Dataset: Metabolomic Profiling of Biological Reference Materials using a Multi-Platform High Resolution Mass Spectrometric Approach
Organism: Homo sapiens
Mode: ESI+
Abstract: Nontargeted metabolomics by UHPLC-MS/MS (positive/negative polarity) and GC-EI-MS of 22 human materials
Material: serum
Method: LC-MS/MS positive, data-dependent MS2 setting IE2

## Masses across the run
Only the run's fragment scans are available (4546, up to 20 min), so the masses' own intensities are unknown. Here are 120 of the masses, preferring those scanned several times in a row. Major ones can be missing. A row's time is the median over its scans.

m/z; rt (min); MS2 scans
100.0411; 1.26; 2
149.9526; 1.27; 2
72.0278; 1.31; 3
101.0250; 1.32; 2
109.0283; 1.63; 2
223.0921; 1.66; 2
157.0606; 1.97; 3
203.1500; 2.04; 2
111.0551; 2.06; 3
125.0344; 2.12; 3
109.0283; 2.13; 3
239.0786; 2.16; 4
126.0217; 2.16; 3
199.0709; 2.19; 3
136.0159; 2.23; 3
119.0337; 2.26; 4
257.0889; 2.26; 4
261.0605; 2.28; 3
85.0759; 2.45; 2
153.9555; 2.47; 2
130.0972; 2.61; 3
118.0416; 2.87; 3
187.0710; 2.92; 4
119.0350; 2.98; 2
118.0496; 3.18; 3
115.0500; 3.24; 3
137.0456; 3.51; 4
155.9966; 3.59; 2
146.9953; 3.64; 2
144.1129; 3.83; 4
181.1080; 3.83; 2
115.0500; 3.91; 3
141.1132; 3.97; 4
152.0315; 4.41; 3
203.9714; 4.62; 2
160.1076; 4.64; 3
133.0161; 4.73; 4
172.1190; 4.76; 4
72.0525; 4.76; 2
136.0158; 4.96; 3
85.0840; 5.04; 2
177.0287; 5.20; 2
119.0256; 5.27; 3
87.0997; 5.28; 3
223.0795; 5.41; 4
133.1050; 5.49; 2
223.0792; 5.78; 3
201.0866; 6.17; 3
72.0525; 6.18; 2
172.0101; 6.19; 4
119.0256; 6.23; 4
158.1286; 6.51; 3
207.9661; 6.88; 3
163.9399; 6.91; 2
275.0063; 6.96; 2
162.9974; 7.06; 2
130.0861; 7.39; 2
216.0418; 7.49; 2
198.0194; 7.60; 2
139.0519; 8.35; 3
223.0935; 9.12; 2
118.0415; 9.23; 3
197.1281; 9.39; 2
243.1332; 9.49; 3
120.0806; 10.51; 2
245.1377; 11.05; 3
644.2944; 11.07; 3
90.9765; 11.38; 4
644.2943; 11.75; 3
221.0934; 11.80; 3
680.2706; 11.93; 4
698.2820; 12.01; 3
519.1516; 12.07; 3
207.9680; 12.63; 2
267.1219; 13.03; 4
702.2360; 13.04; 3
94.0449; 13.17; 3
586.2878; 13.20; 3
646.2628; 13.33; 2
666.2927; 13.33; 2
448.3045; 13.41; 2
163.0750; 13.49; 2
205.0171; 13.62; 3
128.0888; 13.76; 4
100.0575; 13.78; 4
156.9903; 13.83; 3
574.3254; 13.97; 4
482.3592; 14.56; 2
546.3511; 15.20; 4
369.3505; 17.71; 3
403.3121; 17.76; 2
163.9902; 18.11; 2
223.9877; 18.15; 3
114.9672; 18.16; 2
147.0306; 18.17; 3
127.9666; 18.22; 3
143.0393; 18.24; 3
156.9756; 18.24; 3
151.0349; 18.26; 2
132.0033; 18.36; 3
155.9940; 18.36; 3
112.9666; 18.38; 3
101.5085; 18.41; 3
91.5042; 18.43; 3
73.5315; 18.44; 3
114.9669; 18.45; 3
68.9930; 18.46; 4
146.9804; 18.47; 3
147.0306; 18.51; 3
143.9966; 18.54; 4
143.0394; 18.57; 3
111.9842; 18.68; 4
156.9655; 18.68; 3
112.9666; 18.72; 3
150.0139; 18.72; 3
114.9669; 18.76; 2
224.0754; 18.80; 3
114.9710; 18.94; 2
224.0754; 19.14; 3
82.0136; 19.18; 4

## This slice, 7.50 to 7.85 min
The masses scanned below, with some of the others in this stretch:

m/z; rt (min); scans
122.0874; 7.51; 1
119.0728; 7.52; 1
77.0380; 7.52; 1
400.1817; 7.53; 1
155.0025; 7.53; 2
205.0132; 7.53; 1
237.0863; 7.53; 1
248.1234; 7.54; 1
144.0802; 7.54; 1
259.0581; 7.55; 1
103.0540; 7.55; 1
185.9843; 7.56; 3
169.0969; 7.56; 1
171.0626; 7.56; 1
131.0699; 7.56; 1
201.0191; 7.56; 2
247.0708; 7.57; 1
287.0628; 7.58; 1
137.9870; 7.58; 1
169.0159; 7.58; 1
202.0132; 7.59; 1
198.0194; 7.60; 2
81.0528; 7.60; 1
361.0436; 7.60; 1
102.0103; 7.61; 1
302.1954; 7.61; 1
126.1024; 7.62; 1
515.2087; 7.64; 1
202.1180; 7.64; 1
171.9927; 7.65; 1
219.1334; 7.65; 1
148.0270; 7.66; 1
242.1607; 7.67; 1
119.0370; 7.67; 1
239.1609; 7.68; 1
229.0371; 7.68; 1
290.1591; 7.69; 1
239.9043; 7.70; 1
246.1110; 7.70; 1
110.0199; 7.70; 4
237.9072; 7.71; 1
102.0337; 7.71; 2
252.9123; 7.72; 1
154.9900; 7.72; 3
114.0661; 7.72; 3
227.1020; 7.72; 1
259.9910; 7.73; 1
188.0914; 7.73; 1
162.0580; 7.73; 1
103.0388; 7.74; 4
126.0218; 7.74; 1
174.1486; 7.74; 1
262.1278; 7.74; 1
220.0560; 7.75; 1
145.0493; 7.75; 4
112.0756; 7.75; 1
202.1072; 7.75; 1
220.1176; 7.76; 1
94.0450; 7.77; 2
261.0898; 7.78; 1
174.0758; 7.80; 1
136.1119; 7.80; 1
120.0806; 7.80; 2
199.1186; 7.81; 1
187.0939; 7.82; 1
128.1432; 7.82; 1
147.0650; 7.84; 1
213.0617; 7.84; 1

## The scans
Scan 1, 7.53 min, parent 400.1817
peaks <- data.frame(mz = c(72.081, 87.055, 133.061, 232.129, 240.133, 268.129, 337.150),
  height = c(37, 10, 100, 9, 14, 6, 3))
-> Likely formula C16H25N5O7 ([M+H]+, ion C16H26N5O7+). (p = 0.95). Class: Polypeptides.
Annotated peaks:
- 72.081 = C4H10N+
- 87.055 = C3H7N2O+
- 133.061 = C4H9N2O3+
- 232.129 = C9H18N3O4+ (C7H8N2O3 lost)
- 240.133 = C11H18N3O3+ (C5H8N2O4 lost)
- 268.129 = C12H18N3O4+ (C4H8N2O3 lost)

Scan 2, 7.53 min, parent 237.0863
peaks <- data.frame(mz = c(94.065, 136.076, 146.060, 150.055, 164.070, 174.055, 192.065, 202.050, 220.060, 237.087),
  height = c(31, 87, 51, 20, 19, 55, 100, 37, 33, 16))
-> [M+H]+ of Formylkynurenine (C11H12N2O4); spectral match. NC(CC(=O)c1ccccc1NC=O)C(=O)O.
Annotated peaks:
- 94.065 = C6H8N+ (C5H5NO4 lost)
- 136.076 = C8H10NO+ (C3H3NO3 lost)
- 146.060 = C9H8NO+ (C2H5NO3 lost)
- 150.055 = C8H8NO2+ (C3H5NO2 lost)
- 164.070 = C9H10NO2+ (C2H3NO2 lost)
- 174.055 = C10H8NO2+ (CH5NO2 lost)
- 192.065 = C10H10NO3+ (CH3NO lost)
- 202.050 = C11H8NO3+ (H2O + NH3 lost)
- 220.060 = C11H10NO4+ (NH3 lost)
- 237.087 = C11H13N2O4+ precursor

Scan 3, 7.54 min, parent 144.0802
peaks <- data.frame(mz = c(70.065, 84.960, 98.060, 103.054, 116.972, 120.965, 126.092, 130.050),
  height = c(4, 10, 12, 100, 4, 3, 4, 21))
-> Ion formula C10H10N+; adduct and structure open. (p = 0.94).
Annotated peaks:
- 103.054 = C8H7+ (C2H3N lost)

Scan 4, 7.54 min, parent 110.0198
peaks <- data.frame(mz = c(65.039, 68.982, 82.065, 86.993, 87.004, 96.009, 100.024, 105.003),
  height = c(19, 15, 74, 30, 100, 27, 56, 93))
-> Likely inorganic or metal-containing ion. This scan alone may not settle the call. (p = 0.90)

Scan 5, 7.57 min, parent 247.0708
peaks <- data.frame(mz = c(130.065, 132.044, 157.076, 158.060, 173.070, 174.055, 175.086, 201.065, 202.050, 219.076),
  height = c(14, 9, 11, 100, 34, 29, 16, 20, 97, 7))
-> Likely formula C12H10N2O4 ([M+H]+, ion C12H11N2O4+). (p = 0.85).
Annotated peaks:
- 130.065 = C9H8N+ (C3H3NO4 lost)
- 132.044 = C8H6NO+ (C4H5NO3 lost)
- 157.076 = C10H9N2+ (C2H2O4 lost)
- 158.060 = C10H8NO+ (C2H3NO3 lost)
- 173.070 = C10H9N2O+ (C2H2O3 lost)
- 174.055 = C10H8NO2+ (C2H3NO2 lost)
- 175.086 = C10H11N2O+ (C2O3 lost)
- 201.065 = C11H9N2O2+ (CH2O2 lost)
- 202.050 = C11H8NO3+ (CH3NO lost)
- 219.076 = C11H11N2O3+ (CO lost)
Possible structures for C12H10N2O4 [M+H]+ (probability):
- O=C1NC2(C(=O)O)CCC(=O)N2c2ccccc21 (15%)
- none of these (85%)

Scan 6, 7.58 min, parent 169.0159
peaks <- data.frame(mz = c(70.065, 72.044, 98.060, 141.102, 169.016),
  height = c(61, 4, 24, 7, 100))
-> Ion formula probably C7H6ClN2O+.

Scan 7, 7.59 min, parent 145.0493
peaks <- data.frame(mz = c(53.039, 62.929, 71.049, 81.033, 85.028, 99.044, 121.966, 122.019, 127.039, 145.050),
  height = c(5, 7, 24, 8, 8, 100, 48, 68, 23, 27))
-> Ion formula C6H9O4+; adduct and structure open. This scan alone may not settle the call. (p = 0.97).
Annotated peaks:
- 53.039 = C4H5+ (C2H4O4 lost)
- 71.049 = C4H7O+ (C2H2O3 lost)
- 81.033 = C5H5O+ (CH2O2 + H2O lost)
- 85.028 = C4H5O2+ (C2H4O2 lost)
- 99.044 = C5H7O2+ (CH2O2 lost)
- 127.039 = C6H7O3+ (H2O lost)
- 145.050 = C6H9O4+ precursor

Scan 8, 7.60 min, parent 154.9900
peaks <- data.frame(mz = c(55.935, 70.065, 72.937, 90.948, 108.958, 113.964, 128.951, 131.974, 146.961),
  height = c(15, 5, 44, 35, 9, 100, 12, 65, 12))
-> Likely inorganic or metal-containing ion. (p = 0.80)

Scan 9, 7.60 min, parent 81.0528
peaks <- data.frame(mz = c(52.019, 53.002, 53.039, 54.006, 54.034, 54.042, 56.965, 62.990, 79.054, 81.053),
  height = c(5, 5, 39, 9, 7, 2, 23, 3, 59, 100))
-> No annotation.

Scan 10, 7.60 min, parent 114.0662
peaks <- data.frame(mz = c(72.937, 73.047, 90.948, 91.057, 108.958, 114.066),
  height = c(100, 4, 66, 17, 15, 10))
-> Ion formula probably C4H8N3O+. The call may need more than this one scan. Some main peaks are unassigned, so the spectrum may be mixed.

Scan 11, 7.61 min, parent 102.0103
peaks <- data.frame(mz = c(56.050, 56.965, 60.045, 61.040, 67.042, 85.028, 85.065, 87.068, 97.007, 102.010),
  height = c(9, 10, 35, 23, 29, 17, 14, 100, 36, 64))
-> Ion formula probably C4H5ClN+. Another ion of the same compound would help confirm this.

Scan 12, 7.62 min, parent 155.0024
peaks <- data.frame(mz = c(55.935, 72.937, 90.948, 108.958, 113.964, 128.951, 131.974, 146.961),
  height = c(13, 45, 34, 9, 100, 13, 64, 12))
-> Likely inorganic or metal-containing ion. (p = 0.80)

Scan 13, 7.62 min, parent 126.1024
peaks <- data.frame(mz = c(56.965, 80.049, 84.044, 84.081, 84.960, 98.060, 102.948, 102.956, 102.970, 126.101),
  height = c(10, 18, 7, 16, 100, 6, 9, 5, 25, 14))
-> Ion formula probably C6H12N3+. Some main peaks are unassigned, so the spectrum may be mixed.

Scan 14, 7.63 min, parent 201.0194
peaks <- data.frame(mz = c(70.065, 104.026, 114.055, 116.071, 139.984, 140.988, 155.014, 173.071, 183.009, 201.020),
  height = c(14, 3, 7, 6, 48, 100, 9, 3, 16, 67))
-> Ion formula probably C5H11Cl2N2O2+. This scan alone may not settle the call.

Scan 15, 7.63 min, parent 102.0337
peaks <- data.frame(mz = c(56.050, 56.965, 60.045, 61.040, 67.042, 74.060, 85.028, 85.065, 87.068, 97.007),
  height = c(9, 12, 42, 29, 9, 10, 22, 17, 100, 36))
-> Unknown.

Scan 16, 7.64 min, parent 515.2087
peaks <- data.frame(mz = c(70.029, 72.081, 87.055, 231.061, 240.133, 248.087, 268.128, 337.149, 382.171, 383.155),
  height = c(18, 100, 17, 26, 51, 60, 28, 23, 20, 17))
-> Likely formula C20H30N6O10 ([M+H]+, ion C20H31N6O10+). (p = 0.97). Class: Polypeptides.
Annotated peaks:
- 70.029 = C3H4NO+
- 72.081 = C4H10N+
- 87.055 = C3H7N2O+
- 231.061 = C8H11N2O6+
- 240.133 = C11H18N3O3+
- 248.087 = C8H14N3O6+
- 268.128 = C12H18N3O4+
- 383.155 = C16H23N4O7+ (C4H8N2O3 lost)
Possible structures for C20H30N6O10 [M+H]+ (probability):
- CC(C)C(NC(=O)CNC(=O)C1CCC(=O)N1)C(=O)NC(CC(N)=O)C(=O)NC(CC(=O)O)C(=O)O (in silico) (17%)
- none of these (83%)

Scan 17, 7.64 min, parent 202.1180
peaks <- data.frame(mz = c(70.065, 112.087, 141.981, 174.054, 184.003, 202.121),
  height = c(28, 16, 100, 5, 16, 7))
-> Ion formula probably C8H16N3O3+. Another ion of the same compound would help confirm this. Some main peaks are unassigned, so the spectrum may be mixed.

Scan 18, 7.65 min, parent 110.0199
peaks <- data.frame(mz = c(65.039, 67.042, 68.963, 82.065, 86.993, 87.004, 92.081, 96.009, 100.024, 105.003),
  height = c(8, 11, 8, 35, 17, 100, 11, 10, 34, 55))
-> Likely inorganic or metal-containing ion. This scan alone may not settle the call. (p = 0.90)

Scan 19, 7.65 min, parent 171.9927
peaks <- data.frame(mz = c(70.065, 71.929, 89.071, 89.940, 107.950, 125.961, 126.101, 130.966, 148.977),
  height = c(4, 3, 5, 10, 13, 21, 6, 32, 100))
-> Likely inorganic or metal-containing ion. (p = 0.80)

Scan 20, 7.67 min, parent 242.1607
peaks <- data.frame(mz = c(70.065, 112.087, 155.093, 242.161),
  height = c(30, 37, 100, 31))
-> Ion formula probably C10H20N5O2+. Another ion of the same compound would help confirm this. (p = 0.56).
Annotated peaks:
- 70.065 = C4H8N+ (C6H12N4O2 lost)
- 112.087 = C5H10N3+ (C5H10N2O2 lost)
- 155.093 = C6H11N4O+ (C4H9NO lost)
- 242.161 = C10H20N5O2+ precursor

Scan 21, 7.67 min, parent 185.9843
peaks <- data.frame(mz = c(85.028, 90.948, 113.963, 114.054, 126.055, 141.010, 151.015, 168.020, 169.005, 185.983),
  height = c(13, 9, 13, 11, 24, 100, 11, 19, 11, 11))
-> Not annotated.

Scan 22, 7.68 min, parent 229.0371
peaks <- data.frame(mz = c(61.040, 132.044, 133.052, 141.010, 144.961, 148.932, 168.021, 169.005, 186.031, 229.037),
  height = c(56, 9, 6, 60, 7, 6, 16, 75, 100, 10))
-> Likely formula C9H9ClN2O3 ([M+H]+, ion C9H10ClN2O3+). (p = 0.74).
Annotated peaks:
- 132.044 = C8H6NO+ (CH4ClNO2 lost)
- 141.010 = C7H6ClO+ (C2H4N2O2 lost)
- 168.021 = C8H7ClNO+ (CH3NO2 lost)
- 169.005 = C8H6ClO2+ (CH4N2O lost)
- 186.031 = C8H9ClNO2+ (HNCO lost)
- 229.037 = C9H10ClN2O3+ precursor

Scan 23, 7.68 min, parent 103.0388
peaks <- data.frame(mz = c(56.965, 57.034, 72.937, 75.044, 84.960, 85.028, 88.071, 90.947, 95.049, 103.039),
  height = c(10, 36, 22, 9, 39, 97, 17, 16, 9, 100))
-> Likely formula C4H6O3 ([M+H]+, ion C4H7O3+). (p = 0.97).
Annotated peaks:
- 57.034 = C3H5O+ (CH2O2 lost)
- 75.044 = C3H7O2+ (CO lost)
- 85.028 = C4H5O2+ (H2O lost)
- 103.039 = C4H7O3+ precursor
Possible structures for C4H6O3 [M+H]+ (probability):
- Acetoacetic acid, CC(=O)CC(=O)O (9%)
- O=C1CC(O)CO1 (6%)
- 3,4-dihydroxybut-3-en-2-one, CC(=O)C(O)=CO (5%)
- none of these (80%)

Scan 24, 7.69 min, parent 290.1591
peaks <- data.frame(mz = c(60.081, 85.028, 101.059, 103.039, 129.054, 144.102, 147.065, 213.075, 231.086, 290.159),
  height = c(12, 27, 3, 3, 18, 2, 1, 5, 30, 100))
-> Lipid: CAR 6:1;O2 (C13H23NO6, [M+H]+).
Annotated peaks:
- 60.081 = C3H10N+
- 85.028 = C4H5O2+
- 101.059 = C5H9O2+ (C8H15NO4 lost)
- 103.039 = C4H7O3+ (C9H17NO3 lost)
- 129.054 = C6H9O3+ (C7H15NO3 lost)
- 144.102 = C7H14NO2+ (C6H10O4 lost)
- 213.075 = C10H13O5+
- 231.086 = C10H15O6+ (C3H9N lost)
- 290.159 = C13H24NO6+ precursor

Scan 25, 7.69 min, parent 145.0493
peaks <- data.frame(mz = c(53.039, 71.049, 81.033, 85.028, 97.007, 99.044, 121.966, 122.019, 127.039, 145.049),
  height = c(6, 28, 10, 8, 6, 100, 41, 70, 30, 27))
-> Ion formula C6H9O4+; adduct and structure open. (p = 1.00).
Annotated peaks:
- 53.039 = C4H5+ (C2H4O4 lost)
- 71.049 = C4H7O+ (C2H2O3 lost)
- 81.033 = C5H5O+ (CH2O2 + H2O lost)
- 85.028 = C4H5O2+ (C2H4O2 lost)
- 99.044 = C5H7O2+ (CH2O2 lost)
- 127.039 = C6H7O3+ (H2O lost)
- 145.049 = C6H9O4+ precursor

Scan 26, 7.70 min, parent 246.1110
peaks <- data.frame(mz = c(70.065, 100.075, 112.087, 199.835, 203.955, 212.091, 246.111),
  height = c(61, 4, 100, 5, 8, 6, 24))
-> Fragments with one fitting formula: 112.087 C5H10N3+, 70.065 C4H8N+. Commonly read as 70.065 (proline immonium), though other structures fit.

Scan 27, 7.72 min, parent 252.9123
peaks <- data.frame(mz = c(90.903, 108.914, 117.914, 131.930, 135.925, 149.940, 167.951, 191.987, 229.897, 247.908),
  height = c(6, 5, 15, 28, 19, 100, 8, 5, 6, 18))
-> Likely inorganic or metal-containing ion. (p = 0.80)

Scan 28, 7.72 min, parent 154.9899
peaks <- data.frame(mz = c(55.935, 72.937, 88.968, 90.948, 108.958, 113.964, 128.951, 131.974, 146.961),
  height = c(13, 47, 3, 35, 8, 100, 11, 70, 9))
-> Likely inorganic or metal-containing ion. (p = 0.80)

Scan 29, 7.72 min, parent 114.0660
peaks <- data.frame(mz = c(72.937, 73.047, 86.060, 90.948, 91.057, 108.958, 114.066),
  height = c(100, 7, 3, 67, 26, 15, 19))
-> Ion formula probably C4H8N3O+. The call may need more than this one scan. Some main peaks are unassigned, so the spectrum may be mixed.

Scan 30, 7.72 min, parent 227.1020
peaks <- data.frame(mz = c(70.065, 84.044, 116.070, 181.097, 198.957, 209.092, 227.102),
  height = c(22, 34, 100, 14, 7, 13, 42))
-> [M+H]+ of PyroGlu-Pro (C10H14N2O4); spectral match. O=C1CCC(C(=O)N2CCCC2C(=O)O)N1.
Annotated peaks:
- 70.065 = C4H8N+ pyrrolinium (proline/pyrrolidine immonium)
- 84.044 = C4H6NO+ (C6H9NO3 lost)
- 116.070 = C5H10NO2+ (C5H5NO2 lost)
- 181.097 = C9H13N2O2+ (CH2O2 lost)
- 209.092 = C10H13N2O3+ (H2O lost)
- 227.102 = C10H15N2O4+ precursor

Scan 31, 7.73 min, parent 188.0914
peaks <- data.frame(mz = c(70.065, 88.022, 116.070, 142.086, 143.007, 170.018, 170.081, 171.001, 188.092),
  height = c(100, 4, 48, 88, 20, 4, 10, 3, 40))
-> Likely formula C8H13NO4 ([M+H]+, ion C8H14NO4+). (p = 0.96). Class: Carboxylic acids and derivatives.
Annotated peaks:
- 70.065 = C4H8N+ (C4H6O4 lost)
- 116.070 = C5H10NO2+ (C3H4O2 lost)
- 142.086 = C7H12NO2+ (CH2O2 lost)
- 170.081 = C8H12NO3+ (H2O lost)
- 188.092 = C8H14NO4+ precursor
Possible structures for C8H13NO4 [M+H]+ (probability):
- 3-hydroxypropionyl proline, O=C(O)C1CCCN1C(=O)CCO (in silico) (12%)
- none of these (88%)

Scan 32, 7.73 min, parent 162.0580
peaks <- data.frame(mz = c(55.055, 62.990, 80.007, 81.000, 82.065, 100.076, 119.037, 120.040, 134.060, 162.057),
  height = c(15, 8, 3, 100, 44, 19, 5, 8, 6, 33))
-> Ion formula C6H12NO2S+; adduct and structure open. (p = 1.00). Class: Sulfonyls.
Annotated peaks:
- 55.055 = C4H7+ (C2H5NO2S lost)
- 62.990 = CH3OS+ (C5H9NO lost)
- 81.000 = CH5O2S+ (C5H7N lost)
- 82.065 = C5H8N+ (CH4O2S lost)
- 100.076 = C5H10NO+ (CH2OS lost)
- 162.057 = C6H12NO2S+ precursor

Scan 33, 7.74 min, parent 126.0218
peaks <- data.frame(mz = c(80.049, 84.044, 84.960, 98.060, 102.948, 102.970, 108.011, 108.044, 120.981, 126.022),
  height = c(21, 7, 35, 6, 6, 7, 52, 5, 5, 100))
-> Likely Taurine, NCCS(=O)(=O)O (C2H7NO3S, [M+H]+).

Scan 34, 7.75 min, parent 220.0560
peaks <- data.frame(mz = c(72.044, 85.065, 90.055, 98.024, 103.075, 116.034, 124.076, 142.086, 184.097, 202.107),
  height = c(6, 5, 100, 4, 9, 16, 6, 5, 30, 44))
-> Fragments with one fitting formula: 124.076 C7H10NO+, 116.034 C4H6NO3+, 90.055 C3H8NO2+, 72.044 C3H6NO+.

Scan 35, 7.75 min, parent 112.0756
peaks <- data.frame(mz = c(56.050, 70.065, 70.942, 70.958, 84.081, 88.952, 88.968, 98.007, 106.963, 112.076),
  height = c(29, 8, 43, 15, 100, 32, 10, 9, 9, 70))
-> Ion formula C6H10NO+; adduct and structure open. (p = 1.00).
Annotated peaks:
- 56.050 = C3H6N+ (C3H4O lost)
- 70.065 = C4H8N+ (C2H2O lost)
- 84.081 = C5H10N+ (CO lost)
- 112.076 = C6H10NO+ precursor
Possible structures for C6H11NO2 [M+H-H2O]+ (probability):
- Pipecolic acid, O=C(O)C1CCCCN1 (9%)
- 4-iminohexanoic acid, CCC(=N)CCC(=O)O (4%)
- none of these (87%)

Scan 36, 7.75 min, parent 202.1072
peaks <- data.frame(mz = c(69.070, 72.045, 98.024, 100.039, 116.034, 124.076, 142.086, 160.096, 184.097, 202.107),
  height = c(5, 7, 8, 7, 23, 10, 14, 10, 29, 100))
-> Ion formula C9H16NO4+; adduct and structure open. (p = 1.00). Class: Organooxygen compounds.
Annotated peaks:
- 69.070 = C5H9+ (C4H7NO4 lost)
- 72.045 = C3H6NO+ (C6H10O3 lost)
- 98.024 = C4H4NO2+ (C5H12O2 lost)
- 100.039 = C4H6NO2+ (C5H10O2 lost)
- 116.034 = C4H6NO3+ (C5H10O lost)
- 124.076 = C7H10NO+ (C2H6O3 lost)
- 142.086 = C7H12NO2+ (C2H4O2 lost)
- 160.096 = C7H14NO3+ (C2H2O lost)
- 184.097 = C9H14NO3+ (H2O lost)
- 202.107 = C9H16NO4+ precursor

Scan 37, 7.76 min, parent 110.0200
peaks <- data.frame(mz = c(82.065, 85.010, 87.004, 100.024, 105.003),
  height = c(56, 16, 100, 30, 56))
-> Likely inorganic or metal-containing ion. This scan alone may not settle the call. (p = 0.90)

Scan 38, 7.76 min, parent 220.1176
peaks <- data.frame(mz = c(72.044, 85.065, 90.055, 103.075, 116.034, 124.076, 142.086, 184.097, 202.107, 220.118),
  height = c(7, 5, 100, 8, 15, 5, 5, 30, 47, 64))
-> C9H17NO5, seen as [M+H]+. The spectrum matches pantothenic acid, OC(=O)CCNC(=O)C(O)C(C)(C)CO (MSI level 2).
Annotated peaks:
- 72.044 = C3H6NO+ (C6H12O4 lost)
- 85.065 = C5H9O+ (C4H9NO4 lost)
- 90.055 = C3H8NO2+ (C6H10O3 lost)
- 103.075 = C5H11O2+ (C4H7NO3 lost)
- 116.034 = C4H6NO3+ (C5H12O2 lost)
- 124.076 = C7H10NO+
- 142.086 = C7H12NO2+ (C2H6O3 lost)
- 184.097 = C9H14NO3+ (2 H2O lost)
- 202.107 = C9H16NO4+ (H2O lost)
- 220.118 = C9H18NO5+ precursor

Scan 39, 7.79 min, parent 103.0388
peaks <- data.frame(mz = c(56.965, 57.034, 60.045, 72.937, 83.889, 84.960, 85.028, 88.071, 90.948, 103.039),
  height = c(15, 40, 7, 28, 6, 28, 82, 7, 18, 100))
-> Likely formula C4H6O3 ([M+H]+, ion C4H7O3+). (p = 0.97).
Annotated peaks:
- 57.034 = C3H5O+ (CH2O2 lost)
- 85.028 = C4H5O2+ (H2O lost)
- 103.039 = C4H7O3+ precursor
Possible structures for C4H6O3 [M+H]+ (probability):
- Acetoacetic acid, CC(=O)CC(=O)O (9%)
- O=C1CC(O)CO1 (6%)
- 3,4-dihydroxybut-3-en-2-one, CC(=O)C(O)=CO (5%)
- none of these (80%)

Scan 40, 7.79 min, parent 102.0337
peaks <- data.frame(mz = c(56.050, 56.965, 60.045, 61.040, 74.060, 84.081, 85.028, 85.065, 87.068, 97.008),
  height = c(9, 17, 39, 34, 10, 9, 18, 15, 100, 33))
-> Unassigned.

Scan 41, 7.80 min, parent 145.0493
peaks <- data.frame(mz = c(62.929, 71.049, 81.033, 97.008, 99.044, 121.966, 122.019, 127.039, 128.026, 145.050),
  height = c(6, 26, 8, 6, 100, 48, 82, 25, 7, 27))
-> Ion formula C6H9O4+; adduct and structure open. This scan alone may not settle the call. (p = 0.97).
Annotated peaks:
- 71.049 = C4H7O+ (C2H2O3 lost)
- 81.033 = C5H5O+ (CH2O2 + H2O lost)
- 99.044 = C5H7O2+ (CH2O2 lost)
- 127.039 = C6H7O3+ (H2O lost)
- 145.050 = C6H9O4+ precursor

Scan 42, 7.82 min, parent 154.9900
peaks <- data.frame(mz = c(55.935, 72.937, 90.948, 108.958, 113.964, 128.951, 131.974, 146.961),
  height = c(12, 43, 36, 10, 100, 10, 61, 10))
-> Likely inorganic or metal-containing ion. (p = 0.80)

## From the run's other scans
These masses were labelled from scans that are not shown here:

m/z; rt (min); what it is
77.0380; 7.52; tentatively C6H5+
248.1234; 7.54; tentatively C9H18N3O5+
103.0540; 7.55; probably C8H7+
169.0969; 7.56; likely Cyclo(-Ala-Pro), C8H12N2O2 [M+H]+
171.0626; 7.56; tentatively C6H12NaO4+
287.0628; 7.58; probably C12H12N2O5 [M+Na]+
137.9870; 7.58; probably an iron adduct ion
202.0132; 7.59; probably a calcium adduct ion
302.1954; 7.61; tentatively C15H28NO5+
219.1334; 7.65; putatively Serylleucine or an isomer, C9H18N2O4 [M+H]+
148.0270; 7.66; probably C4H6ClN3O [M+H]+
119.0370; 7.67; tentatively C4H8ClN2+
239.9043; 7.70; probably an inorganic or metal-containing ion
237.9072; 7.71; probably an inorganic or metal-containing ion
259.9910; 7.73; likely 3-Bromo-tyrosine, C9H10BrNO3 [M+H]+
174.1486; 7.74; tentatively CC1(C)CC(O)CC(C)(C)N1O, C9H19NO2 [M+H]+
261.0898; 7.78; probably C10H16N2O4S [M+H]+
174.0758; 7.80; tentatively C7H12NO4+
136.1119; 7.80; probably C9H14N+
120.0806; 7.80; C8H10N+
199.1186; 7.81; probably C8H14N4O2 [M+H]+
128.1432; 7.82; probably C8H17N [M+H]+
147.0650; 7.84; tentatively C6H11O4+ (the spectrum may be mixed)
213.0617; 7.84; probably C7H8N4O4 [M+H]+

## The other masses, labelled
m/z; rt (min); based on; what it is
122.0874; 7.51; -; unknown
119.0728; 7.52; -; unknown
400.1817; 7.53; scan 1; probably C16H25N5O7 [M+H]+
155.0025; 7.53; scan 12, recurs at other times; probably an inorganic or metal-containing ion (perhaps background, or a peak's tail)
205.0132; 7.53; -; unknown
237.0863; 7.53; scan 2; putatively Formylkynurenine, C11H12N2O4 [M+H]+
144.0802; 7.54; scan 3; C10H10N+
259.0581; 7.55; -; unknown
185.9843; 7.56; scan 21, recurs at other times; unknown (perhaps background, or a peak's tail)
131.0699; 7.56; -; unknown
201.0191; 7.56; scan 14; tentatively C5H11Cl2N2O2+
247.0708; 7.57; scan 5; probably C12H10N2O4 [M+H]+
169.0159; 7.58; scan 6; tentatively C7H6ClN2O+
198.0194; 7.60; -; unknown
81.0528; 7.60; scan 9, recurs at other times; unknown (perhaps background, or a peak's tail)
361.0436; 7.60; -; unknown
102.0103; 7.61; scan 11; tentatively C4H5ClN+
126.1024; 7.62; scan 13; tentatively C6H12N3+ (the spectrum may be mixed)
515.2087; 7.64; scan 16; probably C20H30N6O10 [M+H]+
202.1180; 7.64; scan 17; tentatively C8H16N3O3+ (the spectrum may be mixed)
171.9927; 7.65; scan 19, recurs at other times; probably an inorganic or metal-containing ion (perhaps background, or a peak's tail)
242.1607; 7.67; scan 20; tentatively C10H20N5O2+
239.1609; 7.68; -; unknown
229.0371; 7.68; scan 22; probably C9H9ClN2O3 [M+H]+
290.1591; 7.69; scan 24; CAR 6:1;O2, C13H23NO6 [M+H]+
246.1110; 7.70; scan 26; unknown
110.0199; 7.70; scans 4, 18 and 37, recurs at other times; probably an inorganic or metal-containing ion (perhaps background, or a peak's tail)
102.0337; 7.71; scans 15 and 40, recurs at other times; unknown (perhaps background, or a peak's tail)
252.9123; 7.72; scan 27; probably an inorganic or metal-containing ion
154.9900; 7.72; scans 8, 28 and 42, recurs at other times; probably an inorganic or metal-containing ion (perhaps background, or a peak's tail)
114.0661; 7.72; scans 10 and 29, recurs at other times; tentatively C4H8N3O+ (the spectrum may be mixed) (perhaps background, or a peak's tail)
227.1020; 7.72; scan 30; putatively PyroGlu-Pro, C10H14N2O4 [M+H]+
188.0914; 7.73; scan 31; probably C8H13NO4 [M+H]+
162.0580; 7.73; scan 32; C6H12NO2S+
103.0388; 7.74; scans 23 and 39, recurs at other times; probably C4H6O3 [M+H]+ (perhaps background, or a peak's tail)
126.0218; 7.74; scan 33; likely Taurine, C2H7NO3S [M+H]+
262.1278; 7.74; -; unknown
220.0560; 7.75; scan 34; unknown
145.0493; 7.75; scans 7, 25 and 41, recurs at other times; probably C6H9O4+ (perhaps background, or a peak's tail)
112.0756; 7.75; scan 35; C6H10NO+
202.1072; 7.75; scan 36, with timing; probably [M+H-H2O]+ of the molecule that gives 220.1176 (putatively pantothenic acid)
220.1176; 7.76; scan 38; putatively pantothenic acid, C9H17NO5 [M+H]+
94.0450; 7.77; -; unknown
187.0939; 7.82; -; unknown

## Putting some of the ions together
- At 7.76 min, 2 masses probably come from one molecule, putatively pantothenic acid (C9H17NO5): 220.1176 [M+H]+ and 202.1072 [M+H-H2O]+.